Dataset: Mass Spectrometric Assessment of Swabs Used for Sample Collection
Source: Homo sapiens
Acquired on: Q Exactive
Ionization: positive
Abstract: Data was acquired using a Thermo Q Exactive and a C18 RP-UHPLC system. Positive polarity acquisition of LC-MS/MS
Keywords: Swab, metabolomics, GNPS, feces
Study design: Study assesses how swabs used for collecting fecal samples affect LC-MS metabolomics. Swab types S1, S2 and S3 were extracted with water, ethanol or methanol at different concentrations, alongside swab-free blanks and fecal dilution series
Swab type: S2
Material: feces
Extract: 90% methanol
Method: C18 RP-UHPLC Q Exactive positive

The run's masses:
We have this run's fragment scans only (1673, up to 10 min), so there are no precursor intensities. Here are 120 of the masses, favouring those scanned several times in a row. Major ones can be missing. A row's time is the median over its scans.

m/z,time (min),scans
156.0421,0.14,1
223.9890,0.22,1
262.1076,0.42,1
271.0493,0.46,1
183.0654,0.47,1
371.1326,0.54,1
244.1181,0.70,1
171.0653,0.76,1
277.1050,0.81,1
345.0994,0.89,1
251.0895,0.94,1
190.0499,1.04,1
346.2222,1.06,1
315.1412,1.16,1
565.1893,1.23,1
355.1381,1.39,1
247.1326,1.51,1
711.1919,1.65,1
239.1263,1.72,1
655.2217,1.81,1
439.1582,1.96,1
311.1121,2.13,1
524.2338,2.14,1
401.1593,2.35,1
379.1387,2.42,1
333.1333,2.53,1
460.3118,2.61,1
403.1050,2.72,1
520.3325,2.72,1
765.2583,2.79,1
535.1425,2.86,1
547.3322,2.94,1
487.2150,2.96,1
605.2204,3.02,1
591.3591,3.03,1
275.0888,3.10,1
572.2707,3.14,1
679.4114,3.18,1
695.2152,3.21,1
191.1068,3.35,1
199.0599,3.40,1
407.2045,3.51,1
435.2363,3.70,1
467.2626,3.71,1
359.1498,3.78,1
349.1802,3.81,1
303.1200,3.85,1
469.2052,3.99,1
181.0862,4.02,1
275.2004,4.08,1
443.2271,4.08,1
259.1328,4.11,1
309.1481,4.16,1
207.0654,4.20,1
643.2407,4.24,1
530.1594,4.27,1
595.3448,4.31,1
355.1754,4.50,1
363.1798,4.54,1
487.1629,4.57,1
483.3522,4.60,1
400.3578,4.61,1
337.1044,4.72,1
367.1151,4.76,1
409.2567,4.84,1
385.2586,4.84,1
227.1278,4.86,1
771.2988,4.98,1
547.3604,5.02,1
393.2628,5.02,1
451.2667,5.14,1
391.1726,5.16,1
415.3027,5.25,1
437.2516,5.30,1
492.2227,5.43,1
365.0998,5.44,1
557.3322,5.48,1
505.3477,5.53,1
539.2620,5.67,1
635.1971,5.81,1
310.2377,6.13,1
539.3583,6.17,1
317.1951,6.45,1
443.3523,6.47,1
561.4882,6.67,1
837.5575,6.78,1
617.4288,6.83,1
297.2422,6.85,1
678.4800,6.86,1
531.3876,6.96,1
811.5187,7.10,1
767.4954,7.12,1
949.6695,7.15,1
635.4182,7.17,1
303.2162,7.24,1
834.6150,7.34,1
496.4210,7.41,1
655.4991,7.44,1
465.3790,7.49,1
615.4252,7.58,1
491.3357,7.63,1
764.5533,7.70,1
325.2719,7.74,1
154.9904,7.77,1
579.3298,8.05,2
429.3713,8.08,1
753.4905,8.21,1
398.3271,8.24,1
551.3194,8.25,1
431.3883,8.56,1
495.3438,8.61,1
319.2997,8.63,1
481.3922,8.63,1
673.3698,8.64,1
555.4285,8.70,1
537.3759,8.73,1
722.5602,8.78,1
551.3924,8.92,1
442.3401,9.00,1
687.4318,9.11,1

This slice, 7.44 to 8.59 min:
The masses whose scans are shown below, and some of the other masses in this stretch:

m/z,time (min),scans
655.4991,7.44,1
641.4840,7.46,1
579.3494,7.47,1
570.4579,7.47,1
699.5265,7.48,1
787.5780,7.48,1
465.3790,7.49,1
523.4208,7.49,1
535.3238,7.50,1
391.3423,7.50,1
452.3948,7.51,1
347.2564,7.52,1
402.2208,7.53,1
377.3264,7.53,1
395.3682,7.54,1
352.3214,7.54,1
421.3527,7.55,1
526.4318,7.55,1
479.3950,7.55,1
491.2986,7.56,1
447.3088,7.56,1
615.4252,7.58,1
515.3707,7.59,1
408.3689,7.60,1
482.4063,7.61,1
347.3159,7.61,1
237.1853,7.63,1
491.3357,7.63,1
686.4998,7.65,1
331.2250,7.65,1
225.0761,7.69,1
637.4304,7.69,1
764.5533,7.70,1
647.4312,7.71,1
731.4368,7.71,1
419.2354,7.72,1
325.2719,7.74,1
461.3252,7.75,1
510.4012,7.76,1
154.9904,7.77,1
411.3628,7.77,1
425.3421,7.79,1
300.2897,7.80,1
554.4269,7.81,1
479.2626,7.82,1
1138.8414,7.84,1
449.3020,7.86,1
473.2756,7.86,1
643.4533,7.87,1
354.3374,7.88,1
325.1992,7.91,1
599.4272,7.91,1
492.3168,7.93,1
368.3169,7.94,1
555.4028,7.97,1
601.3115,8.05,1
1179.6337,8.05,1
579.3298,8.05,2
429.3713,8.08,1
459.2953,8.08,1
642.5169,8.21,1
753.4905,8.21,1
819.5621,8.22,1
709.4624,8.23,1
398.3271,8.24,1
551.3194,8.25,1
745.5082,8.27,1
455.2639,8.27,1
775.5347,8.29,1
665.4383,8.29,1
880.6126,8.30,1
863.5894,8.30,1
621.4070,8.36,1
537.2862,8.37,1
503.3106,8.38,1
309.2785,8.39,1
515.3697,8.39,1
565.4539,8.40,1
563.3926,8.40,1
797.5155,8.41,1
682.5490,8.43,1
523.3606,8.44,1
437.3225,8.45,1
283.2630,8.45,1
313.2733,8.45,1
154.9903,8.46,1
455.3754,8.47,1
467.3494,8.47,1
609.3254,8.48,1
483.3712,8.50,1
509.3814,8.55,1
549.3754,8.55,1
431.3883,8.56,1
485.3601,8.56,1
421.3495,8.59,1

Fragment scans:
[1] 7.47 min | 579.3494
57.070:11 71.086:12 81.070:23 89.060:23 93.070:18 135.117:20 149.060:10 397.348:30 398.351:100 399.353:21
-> Small ions: 135.117 C10H15+, 93.070 C7H9+, 89.060 C4H9O2+, 81.070 C6H9+, 71.086 C5H11+, 57.070 C4H9+.

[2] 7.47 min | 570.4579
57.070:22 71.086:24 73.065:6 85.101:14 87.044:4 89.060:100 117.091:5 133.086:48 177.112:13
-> Tentatively CCCCCCCCCCCCCOCCOCCOCCOCCOCCOCCOCCOCCO or a related isomer (C29H60O9, [M+NH4]+). Class: Organooxygen compounds.
Structure candidates for C29H60O9 [M+NH4]+, most likely first:
  CCCCCCCCCCCCCOCCOCCOCCOCCOCCOCCOCCOCCO, p=0.41
  CC(C)CCCCCCCCCCOCCOCCOCCOCCOCCOCCOCCOCCO, p=0.10
  other, p=0.49
Fragment ions:
  177.112 C8H17O4+
  133.086 C6H13O3+
  117.091 C6H13O2+
  89.060 C4H9O2+
  87.044 C4H7O2+
  85.101 C6H13+
  73.065 C4H9O+
  71.086 C5H11+
  57.070 C4H9+

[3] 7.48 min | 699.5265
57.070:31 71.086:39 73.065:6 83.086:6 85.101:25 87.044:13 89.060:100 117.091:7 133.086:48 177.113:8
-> Tentatively CCCCCCCCCCCCCCOCCOCCOCCOCCOCCOCCOCCOCCOCCOCCOCCO or a related isomer (C36H74O12, [M+H]+). Class: Organooxygen compounds.
Fragment ions:
  177.113 C8H17O4+
  133.086 C6H13O3+
  117.091 C6H13O2+
  89.060 C4H9O2+
  87.044 C4H7O2+
  85.101 C6H13+
  83.086 C6H11+
  73.065 C4H9O+
  71.086 C5H11+
  57.070 C4H9+

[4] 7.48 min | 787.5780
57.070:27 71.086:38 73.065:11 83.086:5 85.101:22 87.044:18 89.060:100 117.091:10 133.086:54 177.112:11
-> Tentatively CCCCCCCCCCCCCCOCCOCCOCCOCCOCCOCCOCCOCCOCCOCCOCCOCCOCCO or a related isomer (C40H82O14, [M+H]+).
Structure candidates for C40H82O14 [M+H]+, most likely first:
  CCCCCCCCCCCCCCOCCOCCOCCOCCOCCOCCOCCOCCOCCOCCOCCOCCOCCO, p=0.41
  other, p=0.59
Fragment ions:
  177.112 C8H17O4+
  133.086 C6H13O3+
  117.091 C6H13O2+
  89.060 C4H9O2+
  87.044 C4H7O2+
  85.101 C6H13+
  83.086 C6H11+
  73.065 C4H9O+
  71.086 C5H11+
  57.070 C4H9+

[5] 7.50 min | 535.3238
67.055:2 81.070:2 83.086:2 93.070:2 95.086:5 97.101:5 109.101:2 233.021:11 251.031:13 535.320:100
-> Small ions: 109.101 C8H13+, 97.101 C7H13+, 95.086 C7H11+, 93.070 C7H9+, 83.086 C6H11+, 81.070 C6H9+, 67.055 C5H7+. Ranked ion formulas (unconfirmed): C28H48NaO8+ 0.31.

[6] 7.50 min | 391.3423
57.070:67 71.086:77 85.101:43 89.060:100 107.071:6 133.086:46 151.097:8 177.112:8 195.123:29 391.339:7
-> Tentatively 2-[2-[2-(2-tetradecoxyethoxy)ethoxy]ethoxy]ethanol, CCCCCCCCCCCCCCOCCOCCOCCOCCO or a related isomer (C22H46O5, [M+H]+). Class: Organooxygen compounds.
Fragment ions:
  391.339 C22H47O5+ (precursor)
  195.123 C8H19O5+ loss of C14H28
  151.097 C6H15O4+
  107.071 C4H11O3+
  85.101 C6H13+
  71.086 C5H11+
  57.070 C4H9+

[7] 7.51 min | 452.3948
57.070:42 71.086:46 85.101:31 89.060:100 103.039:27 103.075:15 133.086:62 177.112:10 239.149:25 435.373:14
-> Tentatively CCCCCCCCCCCCCCOCCOCCOCCOCCOCCO or a related isomer (C24H50O6, [M+NH4]+).
Fragment ions:
  239.149 C10H23O6+
  103.075 C5H11O2+
  103.039 C4H7O3+
  85.101 C6H13+
  71.086 C5H11+
  57.070 C4H9+

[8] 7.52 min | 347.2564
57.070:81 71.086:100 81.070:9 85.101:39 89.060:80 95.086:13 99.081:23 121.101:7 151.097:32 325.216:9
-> Small ions: 121.101 C9H13+, 99.081 C6H11O+, 95.086 C7H11+, 89.060 C4H9O2+, 85.101 C6H13+, 81.070 C6H9+, 71.086 C5H11+, 57.070 C4H9+. Ranked ion formulas (unconfirmed): C20H36NaO3+ 0.08.

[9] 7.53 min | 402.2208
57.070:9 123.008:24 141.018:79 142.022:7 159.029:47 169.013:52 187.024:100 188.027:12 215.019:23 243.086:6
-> Small ions: 159.029 C6H7O5+, 57.070 C4H9+.

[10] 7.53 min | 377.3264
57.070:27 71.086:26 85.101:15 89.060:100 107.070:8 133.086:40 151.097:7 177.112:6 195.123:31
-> Tentatively 2-[2-[2-(2-tridecoxyethoxy)ethoxy]ethoxy]ethanol, CCCCCCCCCCCCCOCCOCCOCCOCCO or a related isomer (C21H44O5, [M+H]+). Class: Organooxygen compounds.
Fragment ions:
  195.123 C8H19O5+ loss of C13H26
  151.097 C6H15O4+
  107.070 C4H11O3+
  85.101 C6H13+
  71.086 C5H11+
  57.070 C4H9+

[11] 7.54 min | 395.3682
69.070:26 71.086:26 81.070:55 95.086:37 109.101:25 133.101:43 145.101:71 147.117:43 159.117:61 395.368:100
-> C29H47+; most likely C29H50O2 as [M+H-2H2O]+. No structure assigned. Class: Steroids and steroid derivatives.
Fragment ions:
  395.368 C29H47+ (precursor)
  159.117 C12H15+
  147.117 C11H15+
  145.101 C11H13+
  133.101 C10H13+
  109.101 C8H13+
  95.086 C7H11+
  81.070 C6H9+
  71.086 C5H11+
  69.070 C5H9+

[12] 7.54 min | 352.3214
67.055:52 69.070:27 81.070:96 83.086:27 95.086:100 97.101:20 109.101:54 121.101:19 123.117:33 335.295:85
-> Tentatively the lipid FA 22:3 (C22H38O2, [M+NH4]+).
Fragment ions:
  335.295 C22H39O2+ loss of NH3
  123.117 C9H15+
  121.101 C9H13+
  109.101 C8H13+
  97.101 C7H13+
  95.086 C7H11+
  83.086 C6H11+
  81.070 C6H9+
  69.070 C5H9+
  67.055 C5H7+

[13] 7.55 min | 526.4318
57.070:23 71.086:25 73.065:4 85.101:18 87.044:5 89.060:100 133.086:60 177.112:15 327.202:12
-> Tentatively CCCCCCCCCCCCCOCCOCCOCCOCCOCCOCCOCCO or a related isomer (C27H56O8, [M+NH4]+). Class: Organooxygen compounds.
Fragment ions:
  327.202 C14H31O8+ loss of C13H29N
  87.044 C4H7O2+
  85.101 C6H13+
  73.065 C4H9O+
  71.086 C5H11+
  57.070 C4H9+

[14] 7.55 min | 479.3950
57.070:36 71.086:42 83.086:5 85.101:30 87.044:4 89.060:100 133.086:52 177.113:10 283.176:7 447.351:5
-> Tentatively 3,6,9,12,15,18-Hexaoxadotriacontan-1-ol, CCCCCCCCCCCCCCOCCOCCOCCOCCOCCOCCO or a related isomer (C26H54O7, [M+H]+). Class: Organooxygen compounds.
Fragment ions:
  283.176 C12H27O7+ loss of C14H28
  87.044 C4H7O2+
  85.101 C6H13+
  83.086 C6H11+
  71.086 C5H11+
  57.070 C4H9+

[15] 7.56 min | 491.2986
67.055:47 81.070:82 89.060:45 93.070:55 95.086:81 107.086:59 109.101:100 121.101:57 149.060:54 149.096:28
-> Small ions: 149.096 C10H13O+, 121.101 C9H13+, 109.101 C8H13+, 107.086 C8H11+, 95.086 C7H11+, 93.070 C7H9+, 89.060 C4H9O2+, 81.070 C6H9+, 67.055 C5H7+.

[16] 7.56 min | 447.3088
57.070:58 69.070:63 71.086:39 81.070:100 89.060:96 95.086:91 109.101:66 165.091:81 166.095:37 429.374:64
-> Ion formula probably C27H43O5+. A better scan would help confirm this.
Fragment ions:
  165.091 C10H13O2+
  109.101 C8H13+
  95.086 C7H11+
  81.070 C6H9+
  71.086 C5H11+
  69.070 C5H9+
  57.070 C4H9+

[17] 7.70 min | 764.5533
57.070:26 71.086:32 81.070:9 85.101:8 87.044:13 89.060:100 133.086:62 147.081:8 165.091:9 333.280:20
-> C40H78NO12+; most likely C40H74O12 as [M+NH4]+. No structure assigned.
Structure candidates for C40H74O12 [M+NH4]+, most likely first:
  CCCCCCCCCCCCc1ccc(OCCOCCOCCOCCOCCOCCOCCOCCOCCOCCOCCO)cc1 (in silico), p=0.15
  other, p=0.85
Fragment ions:
  333.280 C22H37O2+
  165.091 C10H13O2+
  147.081 C10H11O+
  133.086 C6H13O3+
  89.060 C4H9O2+
  87.044 C4H7O2+
  85.101 C6H13+
  81.070 C6H9+
  71.086 C5H11+
  57.070 C4H9+

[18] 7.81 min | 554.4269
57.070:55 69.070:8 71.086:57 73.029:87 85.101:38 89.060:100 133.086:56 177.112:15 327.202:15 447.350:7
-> C28H60NO9+; most likely C28H56O9 as [M+NH4]+. No structure assigned.
Structure candidates for C28H56O9 [M+NH4]+, most likely first:
  CCCCCCCCCCCCCC(=O)OCCOCCOCCOCCOCCOCCOCCO, p=0.25
  other, p=0.75
Fragment ions:
  327.202 C14H31O8+
  177.112 C8H17O4+
  133.086 C6H13O3+
  89.060 C4H9O2+
  85.101 C6H13+
  73.029 C3H5O2+
  71.086 C5H11+
  69.070 C5H9+
  57.070 C4H9+

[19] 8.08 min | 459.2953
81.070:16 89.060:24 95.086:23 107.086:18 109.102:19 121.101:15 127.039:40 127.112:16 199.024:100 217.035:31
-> C24H43O8+; most likely C24H42O8 as [M+H]+. No structure assigned. Class: Carboxylic acids and derivatives.
Structure candidates for C24H42O8 [M+H]+, most likely first:
  tetrabutyl butane-1,2,3,4-tetracarboxylate, CCCCOC(=O)CC(C(=O)OCCCC)C(CC(=O)OCCCC)C(=O)OCCCC, p=0.05
  tetrakis(2-methylpropyl) butane-1,2,3,4-tetracarboxylate, CC(C)COC(=O)CC(C(=O)OCC(C)C)C(CC(=O)OCC(C)C)C(=O)OCC(C)C, p=0.05
  other, p=0.90
Fragment ions:
  217.035 C8H9O7+
  199.024 C8H7O6+
  127.112 C8H15O+
  127.039 C6H7O3+
  121.101 C9H13+
  109.102 C8H13+
  107.086 C8H11+
  95.086 C7H11+
  89.060 C4H9O2+
  81.070 C6H9+

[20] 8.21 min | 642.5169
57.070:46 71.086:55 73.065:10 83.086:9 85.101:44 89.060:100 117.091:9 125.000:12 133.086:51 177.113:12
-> C33H72NO10+; most likely C33H68O10 as [M+NH4]+. No structure assigned.
Fragment ions:
  177.113 C8H17O4+
  133.086 C6H13O3+
  117.091 C6H13O2+
  89.060 C4H9O2+
  85.101 C6H13+
  83.086 C6H11+
  73.065 C4H9O+
  71.086 C5H11+
  57.070 C4H9+

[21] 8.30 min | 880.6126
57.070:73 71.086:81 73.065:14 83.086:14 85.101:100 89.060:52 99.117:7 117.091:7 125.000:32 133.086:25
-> Small ions: 133.086 C6H13O3+, 117.091 C6H13O2+, 99.117 C7H15+, 89.060 C4H9O2+, 85.101 C6H13+, 83.086 C6H11+, 73.065 C4H9O+, 71.086 C5H11+, 57.070 C4H9+.

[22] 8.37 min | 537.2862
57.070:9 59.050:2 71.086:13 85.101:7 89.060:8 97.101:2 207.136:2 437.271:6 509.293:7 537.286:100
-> Ion formula probably C33H37N4O3+. A better scan would help confirm this.
Fragment ions:
  537.286 C33H37N4O3+ (precursor)
  509.293 C32H37N4O2+ loss of CO
  437.271 C29H33N4+ loss of C4H4O3
  207.136 C11H17N3O+•
  97.101 C7H13+
  85.101 C6H13+
  71.086 C5H11+
  59.050 C3H7O+
  57.070 C4H9+

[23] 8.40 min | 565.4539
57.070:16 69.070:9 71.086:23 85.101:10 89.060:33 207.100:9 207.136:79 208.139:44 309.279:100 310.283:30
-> Small ions: 89.060 C4H9O2+, 85.101 C6H13+, 71.086 C5H11+, 69.070 C5H9+, 57.070 C4H9+.

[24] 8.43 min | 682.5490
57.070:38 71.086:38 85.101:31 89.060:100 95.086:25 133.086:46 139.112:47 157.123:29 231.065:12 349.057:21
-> Small ions: 157.123 C9H17O2+, 139.112 C9H15O+, 133.086 C6H13O3+, 95.086 C7H11+, 89.060 C4H9O2+, 85.101 C6H13+, 71.086 C5H11+, 57.070 C4H9+.

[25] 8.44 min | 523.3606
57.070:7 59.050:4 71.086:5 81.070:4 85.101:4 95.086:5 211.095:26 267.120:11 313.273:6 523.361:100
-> Ion formula probably C28H52NaO7+.
Fragment ions:
  523.361 C28H52NaO7+ (precursor)
  313.273 C19H37O3+
  267.120 C12H20NaO5+
  211.095 C9H16NaO4+
  95.086 C7H11+
  85.101 C6H13+
  81.070 C6H9+
  71.086 C5H11+
  59.050 C3H7O+
  57.070 C4H9+

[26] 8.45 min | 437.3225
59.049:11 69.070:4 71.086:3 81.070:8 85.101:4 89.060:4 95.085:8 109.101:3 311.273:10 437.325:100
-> Small ions: 109.101 C8H13+, 95.085 C7H11+, 89.060 C4H9O2+, 85.101 C6H13+, 81.070 C6H9+, 71.086 C5H11+, 69.070 C5H9+, 59.049 C3H7O+.

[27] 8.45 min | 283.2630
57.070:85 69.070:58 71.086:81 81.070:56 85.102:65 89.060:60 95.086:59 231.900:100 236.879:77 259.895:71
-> The ion is C18H35O2+.
Fragment ions:
  95.086 C7H11+ loss of C11H24O2
  85.102 C6H13+ loss of C12H22O2
  81.070 C6H9+
  71.086 C5H11+
  69.070 C5H9+
  57.070 C4H9+

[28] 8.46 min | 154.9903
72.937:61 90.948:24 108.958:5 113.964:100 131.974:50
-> Reads as inorganic or metal-containing ion.

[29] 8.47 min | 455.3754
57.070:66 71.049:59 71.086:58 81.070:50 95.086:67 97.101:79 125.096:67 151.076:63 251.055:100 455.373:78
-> Ion formula probably C27H51O5+.
Fragment ions:
  455.373 C27H51O5+ (precursor)
  151.076 C9H11O2+
  125.096 C8H13O+
  97.101 C7H13+
  95.086 C7H11+
  81.070 C6H9+
  71.086 C5H11+
  71.049 C4H7O+
  57.070 C4H9+

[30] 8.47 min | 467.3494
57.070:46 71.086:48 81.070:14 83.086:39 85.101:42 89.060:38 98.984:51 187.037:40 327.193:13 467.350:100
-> The ion is C29H48NaO3+. This ion alone may not settle the call.
Fragment ions:
  467.350 C29H48NaO3+ (precursor)
  327.193 C19H28NaO3+ loss of C10H20
  187.037 C9H8NaO3+
  85.101 C6H13+
  83.086 C6H11+
  81.070 C6H9+
  71.086 C5H11+
  57.070 C4H9+

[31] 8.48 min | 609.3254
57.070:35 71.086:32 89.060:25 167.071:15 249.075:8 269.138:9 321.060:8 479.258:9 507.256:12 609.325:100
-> Small ions: 89.060 C4H9O2+, 71.086 C5H11+, 57.070 C4H9+. Ranked ion formulas (unconfirmed): C30H50NaO11+ 0.14.

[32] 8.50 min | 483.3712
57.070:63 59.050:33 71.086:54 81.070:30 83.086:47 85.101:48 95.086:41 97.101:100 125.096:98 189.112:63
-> Small ions: 125.096 C8H13O+, 97.101 C7H13+, 95.086 C7H11+, 85.101 C6H13+, 83.086 C6H11+, 81.070 C6H9+, 71.086 C5H11+, 59.050 C3H7O+, 57.070 C4H9+.

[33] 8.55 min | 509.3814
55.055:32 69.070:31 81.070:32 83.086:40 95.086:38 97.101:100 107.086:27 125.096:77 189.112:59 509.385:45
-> Ion formula probably C30H53O6+.
Fragment ions:
  509.385 C30H53O6+ (precursor)
  189.112 C9H17O4+
  125.096 C8H13O+
  107.086 C8H11+
  97.101 C7H13+
  95.086 C7H11+
  83.086 C6H11+
  81.070 C6H9+
  69.070 C5H9+
  55.055 C4H7+

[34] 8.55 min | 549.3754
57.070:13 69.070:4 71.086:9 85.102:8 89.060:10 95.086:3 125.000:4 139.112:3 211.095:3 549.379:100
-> Ion formula probably C30H54NaO7+.
Fragment ions:
  549.379 C30H54NaO7+ (precursor)
  211.095 C9H16NaO4+
  139.112 C9H15O+
  95.086 C7H11+
  85.102 C6H13+
  71.086 C5H11+
  69.070 C5H9+
  57.070 C4H9+

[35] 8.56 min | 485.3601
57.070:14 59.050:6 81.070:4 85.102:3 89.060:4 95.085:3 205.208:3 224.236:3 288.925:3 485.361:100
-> C29H50NaO4+; most likely C29H50O4 as [M+Na]+. No structure assigned. This ion alone may not settle the call.
Fragment ions:
  485.361 C29H50NaO4+ (precursor)
  95.085 C7H11+
  85.102 C6H13+
  81.070 C6H9+
  59.050 C3H7O+
  57.070 C4H9+

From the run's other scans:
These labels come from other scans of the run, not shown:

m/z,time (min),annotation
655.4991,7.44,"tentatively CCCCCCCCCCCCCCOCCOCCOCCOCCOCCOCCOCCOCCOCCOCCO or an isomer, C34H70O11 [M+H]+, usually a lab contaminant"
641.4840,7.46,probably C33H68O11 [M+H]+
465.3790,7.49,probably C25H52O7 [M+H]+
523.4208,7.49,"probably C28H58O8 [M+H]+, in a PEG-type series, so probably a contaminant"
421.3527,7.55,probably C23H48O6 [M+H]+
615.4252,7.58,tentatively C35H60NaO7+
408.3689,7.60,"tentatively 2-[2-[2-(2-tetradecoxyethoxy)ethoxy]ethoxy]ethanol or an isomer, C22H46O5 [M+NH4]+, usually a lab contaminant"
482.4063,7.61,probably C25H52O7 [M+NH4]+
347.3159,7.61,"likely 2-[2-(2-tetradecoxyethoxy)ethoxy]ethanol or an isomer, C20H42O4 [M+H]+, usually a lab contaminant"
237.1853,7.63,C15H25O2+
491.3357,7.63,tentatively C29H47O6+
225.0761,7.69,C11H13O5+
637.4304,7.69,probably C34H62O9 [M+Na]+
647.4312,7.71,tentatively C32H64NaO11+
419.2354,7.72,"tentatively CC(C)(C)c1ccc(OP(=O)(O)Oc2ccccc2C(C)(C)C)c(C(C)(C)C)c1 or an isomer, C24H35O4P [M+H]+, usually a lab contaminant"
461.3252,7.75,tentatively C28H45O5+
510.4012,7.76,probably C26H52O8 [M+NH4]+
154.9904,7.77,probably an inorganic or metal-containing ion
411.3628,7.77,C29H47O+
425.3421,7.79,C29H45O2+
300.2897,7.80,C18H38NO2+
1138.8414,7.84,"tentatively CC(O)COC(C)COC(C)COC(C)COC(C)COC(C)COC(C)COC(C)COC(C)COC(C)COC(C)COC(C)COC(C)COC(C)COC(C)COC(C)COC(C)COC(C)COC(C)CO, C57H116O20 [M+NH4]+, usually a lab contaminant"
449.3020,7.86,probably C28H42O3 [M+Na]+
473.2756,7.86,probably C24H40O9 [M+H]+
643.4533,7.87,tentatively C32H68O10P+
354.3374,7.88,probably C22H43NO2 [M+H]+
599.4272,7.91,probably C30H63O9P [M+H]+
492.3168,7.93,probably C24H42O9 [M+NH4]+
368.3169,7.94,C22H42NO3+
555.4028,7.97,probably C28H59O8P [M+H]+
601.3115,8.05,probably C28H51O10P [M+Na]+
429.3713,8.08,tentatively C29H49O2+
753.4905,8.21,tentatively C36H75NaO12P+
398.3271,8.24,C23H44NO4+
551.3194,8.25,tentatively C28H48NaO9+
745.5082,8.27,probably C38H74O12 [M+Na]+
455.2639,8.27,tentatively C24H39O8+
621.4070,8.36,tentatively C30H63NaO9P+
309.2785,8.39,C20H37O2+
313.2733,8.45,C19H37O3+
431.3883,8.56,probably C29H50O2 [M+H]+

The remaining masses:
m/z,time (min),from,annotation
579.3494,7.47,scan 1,unassigned
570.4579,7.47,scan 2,"tentatively CCCCCCCCCCCCCOCCOCCOCCOCCOCCOCCOCCOCCO or an isomer, C29H60O9 [M+NH4]+, usually a lab contaminant"
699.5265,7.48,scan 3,"tentatively CCCCCCCCCCCCCCOCCOCCOCCOCCOCCOCCOCCOCCOCCOCCOCCO or an isomer, C36H74O12 [M+H]+, usually a lab contaminant"
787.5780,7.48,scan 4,"tentatively CCCCCCCCCCCCCCOCCOCCOCCOCCOCCOCCOCCOCCOCCOCCOCCOCCOCCO or an isomer, C40H82O14 [M+H]+, usually a lab contaminant"
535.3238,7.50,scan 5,unassigned
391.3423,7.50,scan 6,"tentatively 2-[2-[2-(2-tetradecoxyethoxy)ethoxy]ethoxy]ethanol or an isomer, C22H46O5 [M+H]+, usually a lab contaminant"
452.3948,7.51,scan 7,"tentatively CCCCCCCCCCCCCCOCCOCCOCCOCCOCCO or an isomer, C24H50O6 [M+NH4]+, usually a lab contaminant"
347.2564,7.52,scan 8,unassigned
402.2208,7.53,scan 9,unassigned
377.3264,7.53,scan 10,"tentatively 2-[2-[2-(2-tridecoxyethoxy)ethoxy]ethoxy]ethanol or an isomer, C21H44O5 [M+H]+, usually a lab contaminant"
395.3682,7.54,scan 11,probably C29H50O2 [M+H-2H2O]+
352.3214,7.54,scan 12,"tentatively FA 22:3, C22H38O2 [M+NH4]+"
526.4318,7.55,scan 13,"tentatively CCCCCCCCCCCCCOCCOCCOCCOCCOCCOCCOCCO or an isomer, C27H56O8 [M+NH4]+, usually a lab contaminant"
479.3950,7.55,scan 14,"tentatively 3,6,9,12,15,18-Hexaoxadotriacontan-1-ol or an isomer, C26H54O7 [M+H]+, usually a lab contaminant"
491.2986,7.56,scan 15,unassigned
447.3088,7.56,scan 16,tentatively C27H43O5+
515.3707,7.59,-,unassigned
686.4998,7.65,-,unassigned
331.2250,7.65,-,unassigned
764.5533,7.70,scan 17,"probably C40H74O12 [M+NH4]+, in a PEG-type series, so probably a contaminant"
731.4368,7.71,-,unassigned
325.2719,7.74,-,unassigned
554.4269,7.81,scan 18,probably C28H56O9 [M+NH4]+
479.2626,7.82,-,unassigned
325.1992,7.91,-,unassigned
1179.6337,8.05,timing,probably [2M+Na]+ of the molecule that gives 601.3115 (C28H51O10P)
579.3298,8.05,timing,probably [M+H]+ of the molecule that gives 601.3115 (C28H51O10P)
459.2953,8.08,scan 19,probably C24H42O8 [M+H]+
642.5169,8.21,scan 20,probably C33H68O10 [M+NH4]+
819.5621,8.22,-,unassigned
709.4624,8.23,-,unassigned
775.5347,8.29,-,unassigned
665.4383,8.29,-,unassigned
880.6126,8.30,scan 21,unassigned
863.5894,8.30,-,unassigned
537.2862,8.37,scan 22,tentatively C33H37N4O3+
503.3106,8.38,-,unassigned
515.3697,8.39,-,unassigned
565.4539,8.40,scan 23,unassigned
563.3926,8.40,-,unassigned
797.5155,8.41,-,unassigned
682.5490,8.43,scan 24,unassigned
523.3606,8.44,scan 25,tentatively C28H52NaO7+
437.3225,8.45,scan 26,unassigned
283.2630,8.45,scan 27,C18H35O2+
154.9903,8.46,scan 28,probably an inorganic or metal-containing ion
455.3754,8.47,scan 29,tentatively C27H51O5+
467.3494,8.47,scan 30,probably C29H48NaO3+
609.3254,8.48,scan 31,unassigned
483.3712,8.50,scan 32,unassigned
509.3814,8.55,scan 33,tentatively C30H53O6+
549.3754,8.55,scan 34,tentatively C30H54NaO7+
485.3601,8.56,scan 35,probably C29H50O4 [M+Na]+
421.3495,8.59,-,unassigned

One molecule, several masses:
- At 8.05 min, 3 masses probably come from one molecule, C28H51O10P: 601.3115 [M+Na]+, 579.3298 [M+H]+ and 1179.6337 [2M+Na]+.